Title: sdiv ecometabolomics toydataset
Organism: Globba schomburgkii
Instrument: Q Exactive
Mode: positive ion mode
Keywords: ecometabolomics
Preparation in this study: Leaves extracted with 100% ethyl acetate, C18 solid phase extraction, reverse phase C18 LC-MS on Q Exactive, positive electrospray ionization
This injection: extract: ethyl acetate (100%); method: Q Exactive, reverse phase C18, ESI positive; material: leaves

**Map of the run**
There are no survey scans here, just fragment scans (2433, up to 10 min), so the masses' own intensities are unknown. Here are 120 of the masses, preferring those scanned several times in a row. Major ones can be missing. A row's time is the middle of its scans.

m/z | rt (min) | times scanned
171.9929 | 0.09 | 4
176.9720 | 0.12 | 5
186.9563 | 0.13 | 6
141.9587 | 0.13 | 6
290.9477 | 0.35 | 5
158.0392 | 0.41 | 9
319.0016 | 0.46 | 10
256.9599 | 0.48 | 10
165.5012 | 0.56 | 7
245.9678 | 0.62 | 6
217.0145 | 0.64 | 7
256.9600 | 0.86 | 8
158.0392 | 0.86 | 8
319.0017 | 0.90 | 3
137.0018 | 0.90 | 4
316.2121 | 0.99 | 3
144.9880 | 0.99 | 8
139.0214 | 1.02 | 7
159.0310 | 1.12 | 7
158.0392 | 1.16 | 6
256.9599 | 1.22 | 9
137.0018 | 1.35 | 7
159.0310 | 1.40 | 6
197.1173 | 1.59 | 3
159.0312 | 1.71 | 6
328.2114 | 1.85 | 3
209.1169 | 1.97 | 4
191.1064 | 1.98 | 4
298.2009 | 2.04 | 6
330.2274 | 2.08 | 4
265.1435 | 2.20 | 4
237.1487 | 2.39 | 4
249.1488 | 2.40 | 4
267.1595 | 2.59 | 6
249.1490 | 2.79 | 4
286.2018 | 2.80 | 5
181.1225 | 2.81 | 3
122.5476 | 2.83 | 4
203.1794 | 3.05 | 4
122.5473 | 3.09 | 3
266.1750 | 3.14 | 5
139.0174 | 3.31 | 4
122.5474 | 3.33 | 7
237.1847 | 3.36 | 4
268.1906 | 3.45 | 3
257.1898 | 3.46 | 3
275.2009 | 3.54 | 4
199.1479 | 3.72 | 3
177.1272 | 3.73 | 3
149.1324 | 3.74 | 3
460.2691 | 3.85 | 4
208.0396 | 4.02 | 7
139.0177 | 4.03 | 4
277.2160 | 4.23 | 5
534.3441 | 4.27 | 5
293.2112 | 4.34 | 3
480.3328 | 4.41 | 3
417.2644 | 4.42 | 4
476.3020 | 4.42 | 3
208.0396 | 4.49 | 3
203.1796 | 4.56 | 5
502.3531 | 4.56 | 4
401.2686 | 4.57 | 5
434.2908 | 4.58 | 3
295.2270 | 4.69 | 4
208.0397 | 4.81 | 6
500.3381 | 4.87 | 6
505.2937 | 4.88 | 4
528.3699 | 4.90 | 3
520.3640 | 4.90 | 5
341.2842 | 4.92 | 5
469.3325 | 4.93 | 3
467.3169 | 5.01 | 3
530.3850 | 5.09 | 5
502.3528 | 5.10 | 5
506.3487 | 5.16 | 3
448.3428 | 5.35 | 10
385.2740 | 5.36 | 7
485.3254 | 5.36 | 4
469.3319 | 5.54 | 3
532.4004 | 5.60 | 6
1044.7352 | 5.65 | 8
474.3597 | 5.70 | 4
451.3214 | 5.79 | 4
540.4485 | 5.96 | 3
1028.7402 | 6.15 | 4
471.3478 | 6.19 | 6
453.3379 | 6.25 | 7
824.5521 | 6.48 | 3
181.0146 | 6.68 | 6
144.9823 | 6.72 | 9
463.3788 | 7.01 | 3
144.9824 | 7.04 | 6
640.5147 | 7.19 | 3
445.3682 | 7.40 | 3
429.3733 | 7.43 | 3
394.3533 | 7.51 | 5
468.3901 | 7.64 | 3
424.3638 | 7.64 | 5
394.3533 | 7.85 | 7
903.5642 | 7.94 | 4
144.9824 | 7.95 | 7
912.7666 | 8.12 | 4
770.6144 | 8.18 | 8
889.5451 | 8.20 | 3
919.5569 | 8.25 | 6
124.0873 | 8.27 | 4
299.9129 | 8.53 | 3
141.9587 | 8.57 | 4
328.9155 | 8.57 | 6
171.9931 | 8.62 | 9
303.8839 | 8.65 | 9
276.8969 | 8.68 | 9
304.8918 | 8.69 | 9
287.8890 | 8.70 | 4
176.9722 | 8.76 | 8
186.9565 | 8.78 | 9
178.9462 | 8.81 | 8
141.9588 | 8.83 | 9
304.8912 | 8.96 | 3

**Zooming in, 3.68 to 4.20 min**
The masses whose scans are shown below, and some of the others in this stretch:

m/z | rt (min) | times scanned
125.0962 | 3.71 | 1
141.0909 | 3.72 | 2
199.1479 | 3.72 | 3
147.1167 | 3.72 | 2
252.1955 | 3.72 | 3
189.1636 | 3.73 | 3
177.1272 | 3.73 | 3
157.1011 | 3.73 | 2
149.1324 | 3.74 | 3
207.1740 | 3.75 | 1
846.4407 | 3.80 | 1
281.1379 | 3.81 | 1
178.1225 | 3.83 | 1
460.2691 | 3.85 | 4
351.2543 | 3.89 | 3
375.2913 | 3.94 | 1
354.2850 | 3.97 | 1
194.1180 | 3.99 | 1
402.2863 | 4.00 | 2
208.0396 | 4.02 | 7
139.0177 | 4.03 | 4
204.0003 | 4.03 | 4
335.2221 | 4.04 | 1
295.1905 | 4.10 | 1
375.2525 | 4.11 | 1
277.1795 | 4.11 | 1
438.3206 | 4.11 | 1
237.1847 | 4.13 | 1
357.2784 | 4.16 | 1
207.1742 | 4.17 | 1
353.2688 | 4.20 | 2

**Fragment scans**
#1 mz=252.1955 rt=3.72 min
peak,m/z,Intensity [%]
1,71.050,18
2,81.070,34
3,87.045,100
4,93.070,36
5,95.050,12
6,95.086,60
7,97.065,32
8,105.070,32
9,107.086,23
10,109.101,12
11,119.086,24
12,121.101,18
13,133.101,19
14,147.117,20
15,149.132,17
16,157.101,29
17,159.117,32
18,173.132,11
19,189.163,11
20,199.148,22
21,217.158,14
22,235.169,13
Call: Ion formula C15H26NO2+; adduct and structure open. (p = 0.99).
Assigned peaks:
- 235.169 C15H23O2+ loss of NH3
- 217.158 C15H21O+ loss of H2O + NH3
- 199.148 C15H19+ loss of 2 H2O + NH3
- 189.163 C14H21+ loss of CH5NO2
- 173.132 C13H17+
- 159.117 C12H15+
- 157.101 C12H13+
- 149.132 C11H17+
- 147.117 C11H15+
- 133.101 C10H13+
- 121.101 C9H13+
- 119.086 C9H11+
- 109.101 C8H13+
- 107.086 C8H11+
- 105.070 C8H9+
- 97.065 C6H9O+
- 95.086 C7H11+
- 95.050 C6H7O+
- 93.070 C7H9+
- 87.045 C4H7O2+
- 81.070 C6H9+
- 71.050 C4H7O+

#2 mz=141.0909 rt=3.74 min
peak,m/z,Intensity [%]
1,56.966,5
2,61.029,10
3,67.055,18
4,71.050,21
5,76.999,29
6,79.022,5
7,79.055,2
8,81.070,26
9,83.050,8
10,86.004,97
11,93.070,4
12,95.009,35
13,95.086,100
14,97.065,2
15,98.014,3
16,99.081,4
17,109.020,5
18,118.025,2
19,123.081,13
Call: C8H13O2+; most likely C8H12O2 as [M+H]+. No structure assigned. (p = 0.81).
Assigned peaks:
- 123.081 C8H11O+ loss of H2O
- 95.086 C7H11+ loss of CH2O2
- 93.070 C7H9+ loss of CH4O2
- 83.050 C5H7O+ loss of C3H6O
- 81.070 C6H9+ loss of C2H4O2
- 71.050 C4H7O+ loss of C4H6O
- 67.055 C5H7+ loss of C3H6O2
- 61.029 C2H5O2+ loss of C6H8

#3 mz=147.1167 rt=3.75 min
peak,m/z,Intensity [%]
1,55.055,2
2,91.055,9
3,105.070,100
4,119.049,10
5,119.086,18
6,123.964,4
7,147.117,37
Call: Ion formula C11H15+; adduct and structure open. (p = 1.00).
Assigned peaks:
- 147.117 C11H15+ precursor
- 119.086 C9H11+ loss of C2H4
- 105.070 C8H9+ loss of C3H6
- 91.055 C7H7+ loss of C4H8

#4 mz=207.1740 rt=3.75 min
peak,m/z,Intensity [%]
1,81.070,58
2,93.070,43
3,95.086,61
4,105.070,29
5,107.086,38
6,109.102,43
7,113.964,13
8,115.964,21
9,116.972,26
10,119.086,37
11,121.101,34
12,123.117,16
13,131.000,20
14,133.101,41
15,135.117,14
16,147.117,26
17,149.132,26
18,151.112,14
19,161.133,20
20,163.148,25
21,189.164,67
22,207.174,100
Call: Ion formula C14H23O+; adduct and structure open. (p = 1.00).
Assigned peaks:
- 207.174 C14H23O+ precursor
- 189.164 C14H21+ loss of H2O
- 163.148 C12H19+ loss of C2H4O
- 161.133 C12H17+ loss of C2H6O
- 151.112 C10H15O+ loss of C4H8
- 149.132 C11H17+ loss of C3H6O
- 147.117 C11H15+ loss of C3H8O
- 135.117 C10H15+ loss of C4H8O
- 133.101 C10H13+ loss of C4H10O
- 123.117 C9H15+ loss of C5H8O
- 121.101 C9H13+ loss of C5H10O
- 119.086 C9H11+ loss of C5H12O
- 109.102 C8H13+ loss of C6H10O
- 107.086 C8H11+
- 105.070 C8H9+
- 95.086 C7H11+
- 93.070 C7H9+
- 81.070 C6H9+

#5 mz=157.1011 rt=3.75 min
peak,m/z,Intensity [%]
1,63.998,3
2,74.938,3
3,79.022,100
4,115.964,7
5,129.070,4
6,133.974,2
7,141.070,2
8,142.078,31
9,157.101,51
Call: Ion formula C12H13+; adduct and structure open. May be an in-source fragment. Some main peaks are unassigned, so the spectrum may be mixed.

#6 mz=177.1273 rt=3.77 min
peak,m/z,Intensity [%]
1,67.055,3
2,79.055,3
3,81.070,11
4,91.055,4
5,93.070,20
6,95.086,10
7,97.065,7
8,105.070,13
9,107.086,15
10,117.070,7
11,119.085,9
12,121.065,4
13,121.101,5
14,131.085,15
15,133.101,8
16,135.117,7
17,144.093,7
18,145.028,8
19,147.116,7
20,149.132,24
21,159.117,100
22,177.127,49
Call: Ion formula C12H17O+; adduct and structure open. (p = 1.00).
Assigned peaks:
- 177.127 C12H17O+ precursor
- 159.117 C12H15+ loss of H2O
- 149.132 C11H17+ loss of CO
- 147.116 C11H15+ loss of CH2O
- 135.117 C10H15+ loss of C2H2O
- 133.101 C10H13+ loss of C2H4O
- 131.085 C10H11+ loss of C2H6O
- 121.101 C9H13+ loss of C3H4O
- 119.085 C9H11+ loss of C3H6O
- 117.070 C9H9+ loss of C3H8O
- 107.086 C8H11+ loss of C4H6O
- 105.070 C8H9+ loss of C4H8O
- 97.065 C6H9O+ loss of C6H8
- 95.086 C7H11+ loss of C5H6O
- 93.070 C7H9+ loss of C5H8O
- 91.055 C7H7+ loss of C5H10O
- 81.070 C6H9+ loss of C6H8O

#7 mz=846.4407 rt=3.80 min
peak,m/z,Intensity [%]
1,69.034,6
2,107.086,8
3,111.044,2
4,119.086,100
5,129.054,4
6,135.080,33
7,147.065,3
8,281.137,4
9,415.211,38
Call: By mass alone: 119.086 C9H11+, 107.086 C8H11+. No formula scored well. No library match.

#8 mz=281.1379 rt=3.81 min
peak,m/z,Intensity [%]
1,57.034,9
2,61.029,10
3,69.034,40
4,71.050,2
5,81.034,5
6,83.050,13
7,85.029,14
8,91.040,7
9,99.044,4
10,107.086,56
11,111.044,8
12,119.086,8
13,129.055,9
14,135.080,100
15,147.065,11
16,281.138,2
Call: Ion formula C15H21O5+; adduct and structure open. (p = 1.00).
Assigned peaks:
- 281.138 C15H21O5+ precursor
- 147.065 C6H11O4+
- 135.080 C9H11O+
- 129.055 C6H9O3+
- 119.086 C9H11+
- 111.044 C6H7O2+
- 107.086 C8H11+
- 99.044 C5H7O2+
- 91.040 C3H7O3+
- 85.029 C4H5O2+
- 83.050 C5H7O+
- 81.034 C5H5O+
- 69.034 C4H5O+
- 61.029 C2H5O2+
- 57.034 C3H5O+
Chance of each structure for C15H22O6 [M+H-H2O]+:
- Cc1ccc(C2OC(CO)C(O)C(C(O)CO)O2)cc1C (27%)
- Cc1ccc(C2OCC(O)C(C(O)C(O)CO)O2)cc1C (9%)
- Cc1ccc(C2OCC(O)C(C(O)C(O)CO)O2)c(C)c1 (7%)
- something else (57%)

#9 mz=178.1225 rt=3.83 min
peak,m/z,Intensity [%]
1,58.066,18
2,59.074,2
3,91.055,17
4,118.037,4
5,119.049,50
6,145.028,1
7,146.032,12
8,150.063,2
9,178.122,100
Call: Ion formula C11H16NO+; adduct and structure open. (p = 1.00).
Assigned peaks:
- 178.122 C11H16NO+ precursor
- 119.049 C8H7O+ loss of C3H9N
- 91.055 C7H7+ loss of C4H9NO
- 58.066 C3H8N+
Chance of each structure for C11H16NO [M]+:
- (3-formylphenyl)methyl-trimethylazanium, C[N+](C)(C)Cc1cccc(C=O)c1 (34%)
- (2-formylphenyl)methyl-trimethylazanium, C[N+](C)(C)Cc1ccccc1C=O (27%)
- trimethyl(phenacyl)azanium, C[N+](C)(C)CC(=O)c1ccccc1 (16%)
- (4-formylphenyl)methyl-trimethylazanium, C[N+](C)(C)Cc1ccc(C=O)cc1 (4%)
- something else (19%)

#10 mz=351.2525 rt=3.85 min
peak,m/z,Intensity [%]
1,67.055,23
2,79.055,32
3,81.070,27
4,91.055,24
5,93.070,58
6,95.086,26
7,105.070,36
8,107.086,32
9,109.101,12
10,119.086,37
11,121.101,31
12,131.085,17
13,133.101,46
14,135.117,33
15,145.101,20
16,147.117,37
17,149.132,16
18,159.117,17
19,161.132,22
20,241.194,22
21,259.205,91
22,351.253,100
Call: C21H35O4+; most likely C21H34O4 as [M+H]+. No structure assigned. (p = 0.93).
Assigned peaks:
- 351.253 C21H35O4+ precursor
- 259.205 C18H27O+ loss of C3H8O3
- 241.194 C18H25+
- 161.132 C12H17+
- 159.117 C12H15+
- 149.132 C11H17+
- 147.117 C11H15+
- 145.101 C11H13+
- 135.117 C10H15+
- 133.101 C10H13+
- 131.085 C10H11+
- 121.101 C9H13+
- 119.086 C9H11+
- 109.101 C8H13+
- 107.086 C8H11+
- 105.070 C8H9+
- 95.086 C7H11+
- 93.070 C7H9+
- 91.055 C7H7+
- 81.070 C6H9+
- 79.055 C6H7+
- 67.055 C5H7+

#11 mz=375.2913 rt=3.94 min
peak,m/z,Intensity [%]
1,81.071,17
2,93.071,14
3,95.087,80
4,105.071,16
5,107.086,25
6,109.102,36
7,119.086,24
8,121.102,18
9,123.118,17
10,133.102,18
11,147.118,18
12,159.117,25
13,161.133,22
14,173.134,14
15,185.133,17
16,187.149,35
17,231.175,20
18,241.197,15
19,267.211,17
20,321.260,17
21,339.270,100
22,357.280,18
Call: Ion formula C24H39O3+; adduct and structure open. (p = 0.99). Class: Steroids and steroid derivatives.
Assigned peaks:
- 357.280 C24H37O2+ loss of H2O
- 339.270 C24H35O+ loss of 2 H2O
- 321.260 C24H33+ loss of 3 H2O
- 241.197 C18H25+
- 231.175 C16H23O+
- 187.149 C14H19+
- 185.133 C14H17+
- 173.134 C13H17+
- 161.133 C12H17+
- 159.117 C12H15+
- 147.118 C11H15+
- 133.102 C10H13+
- 123.118 C9H15+
- 121.102 C9H13+
- 119.086 C9H11+
- 109.102 C8H13+
- 107.086 C8H11+
- 105.071 C8H9+
- 95.087 C7H11+
- 93.071 C7H9+
- 81.071 C6H9+

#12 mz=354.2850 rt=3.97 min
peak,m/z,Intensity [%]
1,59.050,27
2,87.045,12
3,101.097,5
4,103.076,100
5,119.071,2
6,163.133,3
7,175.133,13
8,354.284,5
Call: C17H40NO6+; most likely C17H36O6 as [M+NH4]+. No structure assigned. (p = 0.95). Class: Organooxygen compounds.
Assigned peaks:
- 354.284 C17H40NO6+ precursor
- 175.133 C9H19O3+
- 103.076 C5H11O2+
- 101.097 C6H13O+
- 87.045 C4H7O2+
- 59.050 C3H7O+
Chance of each structure for C17H36O6 [M+NH4]+:
- CCCCOCCOCCOCOCCOCCOCCCC (42%)
- something else (58%)

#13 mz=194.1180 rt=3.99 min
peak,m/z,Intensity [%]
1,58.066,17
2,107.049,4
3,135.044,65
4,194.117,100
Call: C11H16NO2+; most likely C11H16NO2 as [M]+. No structure assigned. (p = 0.88).
Assigned peaks:
- 194.117 C11H16NO2+ precursor
- 135.044 C8H7O2+ loss of C3H9N
- 107.049 C7H7O+ loss of C4H9NO
- 58.066 C3H8N+
Chance of each structure for C11H16NO2 [M]+:
- (4-carboxyphenyl)methyl-trimethylazanium, C[N+](C)(C)Cc1ccc(C(=O)O)cc1 (57%)
- (3-carboxyphenyl)methyl-trimethylazanium, C[N+](C)(C)Cc1cccc(C(=O)O)c1 (6%)
- something else (37%)

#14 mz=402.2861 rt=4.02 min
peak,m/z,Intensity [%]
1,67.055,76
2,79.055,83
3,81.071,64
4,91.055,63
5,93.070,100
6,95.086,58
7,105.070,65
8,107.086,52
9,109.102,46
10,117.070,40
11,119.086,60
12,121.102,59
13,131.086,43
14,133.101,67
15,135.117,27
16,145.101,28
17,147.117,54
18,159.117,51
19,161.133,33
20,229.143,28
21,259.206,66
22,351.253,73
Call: C21H40NO6+; most likely C21H36O6 as [M+NH4]+. No structure assigned. (p = 0.98).
Assigned peaks:
- 259.206 C18H27O+
- 229.143 C12H21O4+
- 161.133 C12H17+
- 159.117 C12H15+
- 147.117 C11H15+
- 145.101 C11H13+
- 135.117 C10H15+
- 133.101 C10H13+
- 131.086 C10H11+
- 121.102 C9H13+
- 119.086 C9H11+
- 117.070 C9H9+
- 109.102 C8H13+
- 107.086 C8H11+
- 105.070 C8H9+
- 95.086 C7H11+
- 93.070 C7H9+
- 91.055 C7H7+
- 81.071 C6H9+
- 79.055 C6H7+
- 67.055 C5H7+

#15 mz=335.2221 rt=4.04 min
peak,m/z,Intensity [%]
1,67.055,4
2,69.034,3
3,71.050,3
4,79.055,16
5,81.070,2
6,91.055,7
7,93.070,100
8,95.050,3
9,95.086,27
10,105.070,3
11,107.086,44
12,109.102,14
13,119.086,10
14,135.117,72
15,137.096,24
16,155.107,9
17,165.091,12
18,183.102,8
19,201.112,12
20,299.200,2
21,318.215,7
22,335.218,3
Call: C20H31O4+; most likely C20H30O4 as [M+H]+. No structure assigned. (p = 0.82).
Assigned peaks:
- 201.112 C10H17O4+
- 183.102 C10H15O3+
- 165.091 C10H13O2+
- 155.107 C9H15O2+
- 137.096 C9H13O+
- 135.117 C10H15+
- 119.086 C9H11+
- 109.102 C8H13+
- 107.086 C8H11+
- 95.086 C7H11+
- 93.070 C7H9+
- 91.055 C7H7+
- 79.055 C6H7+

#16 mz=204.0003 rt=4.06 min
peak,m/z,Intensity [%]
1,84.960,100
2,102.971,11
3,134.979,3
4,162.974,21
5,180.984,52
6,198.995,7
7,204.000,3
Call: Reads as inorganic or metal-containing ion. (p = 0.80)

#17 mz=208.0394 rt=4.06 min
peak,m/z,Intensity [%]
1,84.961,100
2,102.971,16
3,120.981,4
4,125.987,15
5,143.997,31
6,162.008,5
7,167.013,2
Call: Reads as calcium adduct ion (CaC7H10N3O2+). (p = 0.80)

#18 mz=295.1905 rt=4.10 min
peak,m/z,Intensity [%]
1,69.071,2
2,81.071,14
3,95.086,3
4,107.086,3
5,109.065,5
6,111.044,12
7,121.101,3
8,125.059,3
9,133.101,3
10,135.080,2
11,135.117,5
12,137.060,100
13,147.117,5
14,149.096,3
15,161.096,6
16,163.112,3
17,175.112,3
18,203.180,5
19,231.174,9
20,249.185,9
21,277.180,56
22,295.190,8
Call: C17H27O4+; most likely C17H26O4 as [M+H]+. No structure assigned. (p = 0.85).
Assigned peaks:
- 295.190 C17H27O4+ precursor
- 277.180 C17H25O3+ loss of H2O
- 249.185 C16H25O2+ loss of CH2O2
- 231.174 C16H23O+ loss of CH2O2 + H2O
- 203.180 C15H23+ loss of C2H4O4
- 161.096 C11H13O+
- 147.117 C11H15+
- 137.060 C8H9O2+
- 135.117 C10H15+
- 111.044 C6H7O2+
- 109.065 C7H9O+
- 81.071 C6H9+

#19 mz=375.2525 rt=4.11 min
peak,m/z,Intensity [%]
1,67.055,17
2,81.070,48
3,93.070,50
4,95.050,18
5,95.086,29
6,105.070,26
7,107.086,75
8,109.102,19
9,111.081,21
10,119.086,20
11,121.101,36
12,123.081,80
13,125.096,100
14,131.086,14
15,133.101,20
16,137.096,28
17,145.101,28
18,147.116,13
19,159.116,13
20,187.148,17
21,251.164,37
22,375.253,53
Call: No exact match. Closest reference: 7-ethenyl-1,4a,7-trimethyl-6-oxo-2,3,4,8,8a,9,10,10a-octahydrophenanthrene-1-carboxylic acid, C=CC1(C)CC2CCC3C(C)(C(=O)O)CCCC3(C)C2=CC1=O ([M+H]+ 317.2111), shifted by +58.0419 (+C3H6O). So [M+H]+ of C23H34O4. The link is tentative.
Assigned peaks:
- 375.253 C23H35O4+ precursor
- 159.116 C12H15+
- 147.116 C11H15+
- 145.101 C11H13+
- 137.096 C9H13O+
- 133.101 C10H13+
- 131.086 C10H11+
- 125.096 C8H13O+
- 123.081 C8H11O+
- 121.101 C9H13+
- 119.086 C9H11+
- 109.102 C8H13+
- 107.086 C8H11+
- 105.070 C8H9+
- 95.086 C7H11+
- 95.050 C6H7O+
- 93.070 C7H9+
- 81.070 C6H9+
- 67.055 C5H7+

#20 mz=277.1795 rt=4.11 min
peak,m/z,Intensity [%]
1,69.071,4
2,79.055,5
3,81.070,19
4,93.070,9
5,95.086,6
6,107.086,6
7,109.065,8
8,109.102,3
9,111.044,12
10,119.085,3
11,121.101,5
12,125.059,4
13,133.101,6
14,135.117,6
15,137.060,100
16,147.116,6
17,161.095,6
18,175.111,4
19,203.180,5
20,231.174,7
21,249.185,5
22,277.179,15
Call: Comes out with scan 18, and together they fit one molecule, C17H26O4, as [M+H]+ there and [M+H-H2O]+ here. So this ion is probably C17H25O3+.
Assigned peaks:
- 277.179 C17H25O3+ precursor
- 249.185 C16H25O2+ loss of CO
- 231.174 C16H23O+ loss of CH2O2
- 203.180 C15H23+ loss of C2H2O3
- 175.111 C12H15O+
- 161.095 C11H13O+
- 147.116 C11H15+
- 137.060 C8H9O2+
- 135.117 C10H15+
- 133.101 C10H13+
- 121.101 C9H13+
- 111.044 C6H7O2+
- 109.065 C7H9O+
- 107.086 C8H11+
- 95.086 C7H11+
- 93.070 C7H9+
- 81.070 C6H9+
- 79.055 C6H7+
- 69.071 C5H9+

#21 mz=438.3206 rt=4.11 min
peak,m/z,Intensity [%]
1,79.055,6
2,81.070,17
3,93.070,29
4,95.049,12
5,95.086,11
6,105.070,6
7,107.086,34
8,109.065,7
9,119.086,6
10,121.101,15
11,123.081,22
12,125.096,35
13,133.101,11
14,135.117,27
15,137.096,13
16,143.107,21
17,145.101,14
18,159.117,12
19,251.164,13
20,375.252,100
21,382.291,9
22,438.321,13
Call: Ion formula probably C25H44NO5+. (p = 0.61).
Assigned peaks:
- 438.321 C25H44NO5+ precursor
- 375.252 C23H35O4+
- 251.164 C15H23O3+
- 159.117 C12H15+
- 145.101 C11H13+
- 143.107 C8H15O2+
- 137.096 C9H13O+
- 135.117 C10H15+
- 133.101 C10H13+
- 125.096 C8H13O+
- 123.081 C8H11O+
- 121.101 C9H13+
- 119.086 C9H11+
- 109.065 C7H9O+
- 107.086 C8H11+
- 105.070 C8H9+
- 95.086 C7H11+
- 95.049 C6H7O+
- 93.070 C7H9+
- 81.070 C6H9+
- 79.055 C6H7+

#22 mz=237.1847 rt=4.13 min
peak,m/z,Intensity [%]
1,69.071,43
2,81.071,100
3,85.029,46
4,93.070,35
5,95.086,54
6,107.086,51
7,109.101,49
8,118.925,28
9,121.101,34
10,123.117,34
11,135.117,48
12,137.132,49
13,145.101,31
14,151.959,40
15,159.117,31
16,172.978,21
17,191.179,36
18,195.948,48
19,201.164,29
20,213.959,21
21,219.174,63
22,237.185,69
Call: C15H25O2+; most likely C15H24O2 as [M+H]+. No structure assigned. (p = 0.82).
Assigned peaks:
- 237.185 C15H25O2+ precursor
- 219.174 C15H23O+ loss of H2O
- 201.164 C15H21+ loss of 2 H2O
- 191.179 C14H23+ loss of CH2O2
- 159.117 C12H15+
- 137.132 C10H17+
- 135.117 C10H15+
- 123.117 C9H15+
- 121.101 C9H13+
- 109.101 C8H13+
- 107.086 C8H11+
- 95.086 C7H11+
- 93.070 C7H9+
- 85.029 C4H5O2+
- 81.071 C6H9+
- 69.071 C5H9+

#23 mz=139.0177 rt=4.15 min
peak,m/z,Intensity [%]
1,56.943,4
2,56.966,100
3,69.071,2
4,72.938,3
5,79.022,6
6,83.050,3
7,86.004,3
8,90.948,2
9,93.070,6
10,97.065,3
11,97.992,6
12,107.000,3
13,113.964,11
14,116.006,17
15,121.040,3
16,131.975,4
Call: Reads as calcium adduct ion (CaC4H7N2O+). This scan alone may not settle the call. (p = 0.90)

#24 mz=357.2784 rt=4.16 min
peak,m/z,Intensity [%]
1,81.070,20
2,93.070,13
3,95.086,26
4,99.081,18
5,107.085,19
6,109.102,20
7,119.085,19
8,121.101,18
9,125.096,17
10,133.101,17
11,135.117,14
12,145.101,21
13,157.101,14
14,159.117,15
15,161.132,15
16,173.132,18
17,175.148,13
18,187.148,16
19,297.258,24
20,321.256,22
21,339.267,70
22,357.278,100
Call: Ion formula C24H37O2+; adduct and structure open. (p = 0.99).
Assigned peaks:
- 357.278 C24H37O2+ precursor
- 339.267 C24H35O+ loss of H2O
- 321.256 C24H33+ loss of 2 H2O
- 297.258 C22H33+ loss of C2H4O2
- 187.148 C14H19+
- 175.148 C13H19+
- 173.132 C13H17+
- 161.132 C12H17+
- 159.117 C12H15+
- 157.101 C12H13+
- 145.101 C11H13+
- 135.117 C10H15+
- 133.101 C10H13+
- 125.096 C8H13O+
- 121.101 C9H13+
- 119.085 C9H11+
- 109.102 C8H13+
- 107.085 C8H11+
- 99.081 C6H11O+
- 95.086 C7H11+
- 93.070 C7H9+
- 81.070 C6H9+

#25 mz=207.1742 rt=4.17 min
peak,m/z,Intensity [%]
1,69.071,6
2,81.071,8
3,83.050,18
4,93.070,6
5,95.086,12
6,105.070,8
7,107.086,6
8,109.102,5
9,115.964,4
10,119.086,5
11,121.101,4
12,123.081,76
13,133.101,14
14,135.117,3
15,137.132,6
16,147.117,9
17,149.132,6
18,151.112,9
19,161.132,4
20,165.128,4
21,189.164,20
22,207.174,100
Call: Ion formula C14H23O+; adduct and structure open. (p = 1.00).
Assigned peaks:
- 207.174 C14H23O+ precursor
- 189.164 C14H21+ loss of H2O
- 165.128 C11H17O+ loss of C3H6
- 161.132 C12H17+ loss of C2H6O
- 151.112 C10H15O+ loss of C4H8
- 149.132 C11H17+ loss of C3H6O
- 147.117 C11H15+ loss of C3H8O
- 137.132 C10H17+ loss of C4H6O
- 135.117 C10H15+ loss of C4H8O
- 133.101 C10H13+ loss of C4H10O
- 123.081 C8H11O+ loss of C6H12
- 121.101 C9H13+ loss of C5H10O
- 119.086 C9H11+ loss of C5H12O
- 109.102 C8H13+ loss of C6H10O
- 107.086 C8H11+
- 105.070 C8H9+
- 95.086 C7H11+
- 93.070 C7H9+
- 83.050 C5H7O+
- 81.071 C6H9+
- 69.071 C5H9+

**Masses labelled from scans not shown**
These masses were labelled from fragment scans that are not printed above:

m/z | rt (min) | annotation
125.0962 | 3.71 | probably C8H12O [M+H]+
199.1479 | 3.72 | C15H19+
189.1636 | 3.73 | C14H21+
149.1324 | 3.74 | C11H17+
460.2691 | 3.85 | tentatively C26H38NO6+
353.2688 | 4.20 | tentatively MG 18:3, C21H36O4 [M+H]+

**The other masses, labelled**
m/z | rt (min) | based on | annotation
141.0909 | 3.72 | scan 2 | probably C8H12O2 [M+H]+
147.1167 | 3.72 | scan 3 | C11H15+
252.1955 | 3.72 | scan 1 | C15H26NO2+
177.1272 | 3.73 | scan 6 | C12H17O+
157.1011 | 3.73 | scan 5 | probably C12H13+ (the spectrum may be mixed)
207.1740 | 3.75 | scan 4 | C14H23O+
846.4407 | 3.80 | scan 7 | not assigned
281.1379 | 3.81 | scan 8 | C15H21O5+
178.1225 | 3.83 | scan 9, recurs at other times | C11H16NO+ (perhaps background, or a peak's tail)
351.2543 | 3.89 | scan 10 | probably C21H34O4 [M+H]+
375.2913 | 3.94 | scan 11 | C24H39O3+
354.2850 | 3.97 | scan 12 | probably C17H36O6 [M+NH4]+
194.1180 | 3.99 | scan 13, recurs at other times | probably C11H16NO2 [M]+ (perhaps background, or a peak's tail)
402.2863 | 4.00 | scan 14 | probably C21H36O6 [M+NH4]+
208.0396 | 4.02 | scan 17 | probably a calcium adduct ion
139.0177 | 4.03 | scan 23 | probably a calcium adduct ion
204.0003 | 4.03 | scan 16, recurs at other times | probably an inorganic or metal-containing ion (perhaps background, or a peak's tail)
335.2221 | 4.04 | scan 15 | probably C20H30O4 [M+H]+
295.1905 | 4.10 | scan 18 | probably C17H26O4 [M+H]+
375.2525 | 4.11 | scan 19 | probably C23H34O4 [M+H]+
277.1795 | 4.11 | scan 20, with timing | probably [M+H-H2O]+ of the molecule that gives 295.1905 (C17H26O4)
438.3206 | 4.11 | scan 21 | tentatively C25H44NO5+
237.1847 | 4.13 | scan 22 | probably C15H24O2 [M+H]+
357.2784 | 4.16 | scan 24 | C24H37O2+
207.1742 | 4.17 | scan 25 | C14H23O+

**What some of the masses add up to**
- At 4.10 min, 2 masses probably come from one molecule, C17H26O4: 295.1905 [M+H]+ and 277.1795 [M+H-H2O]+.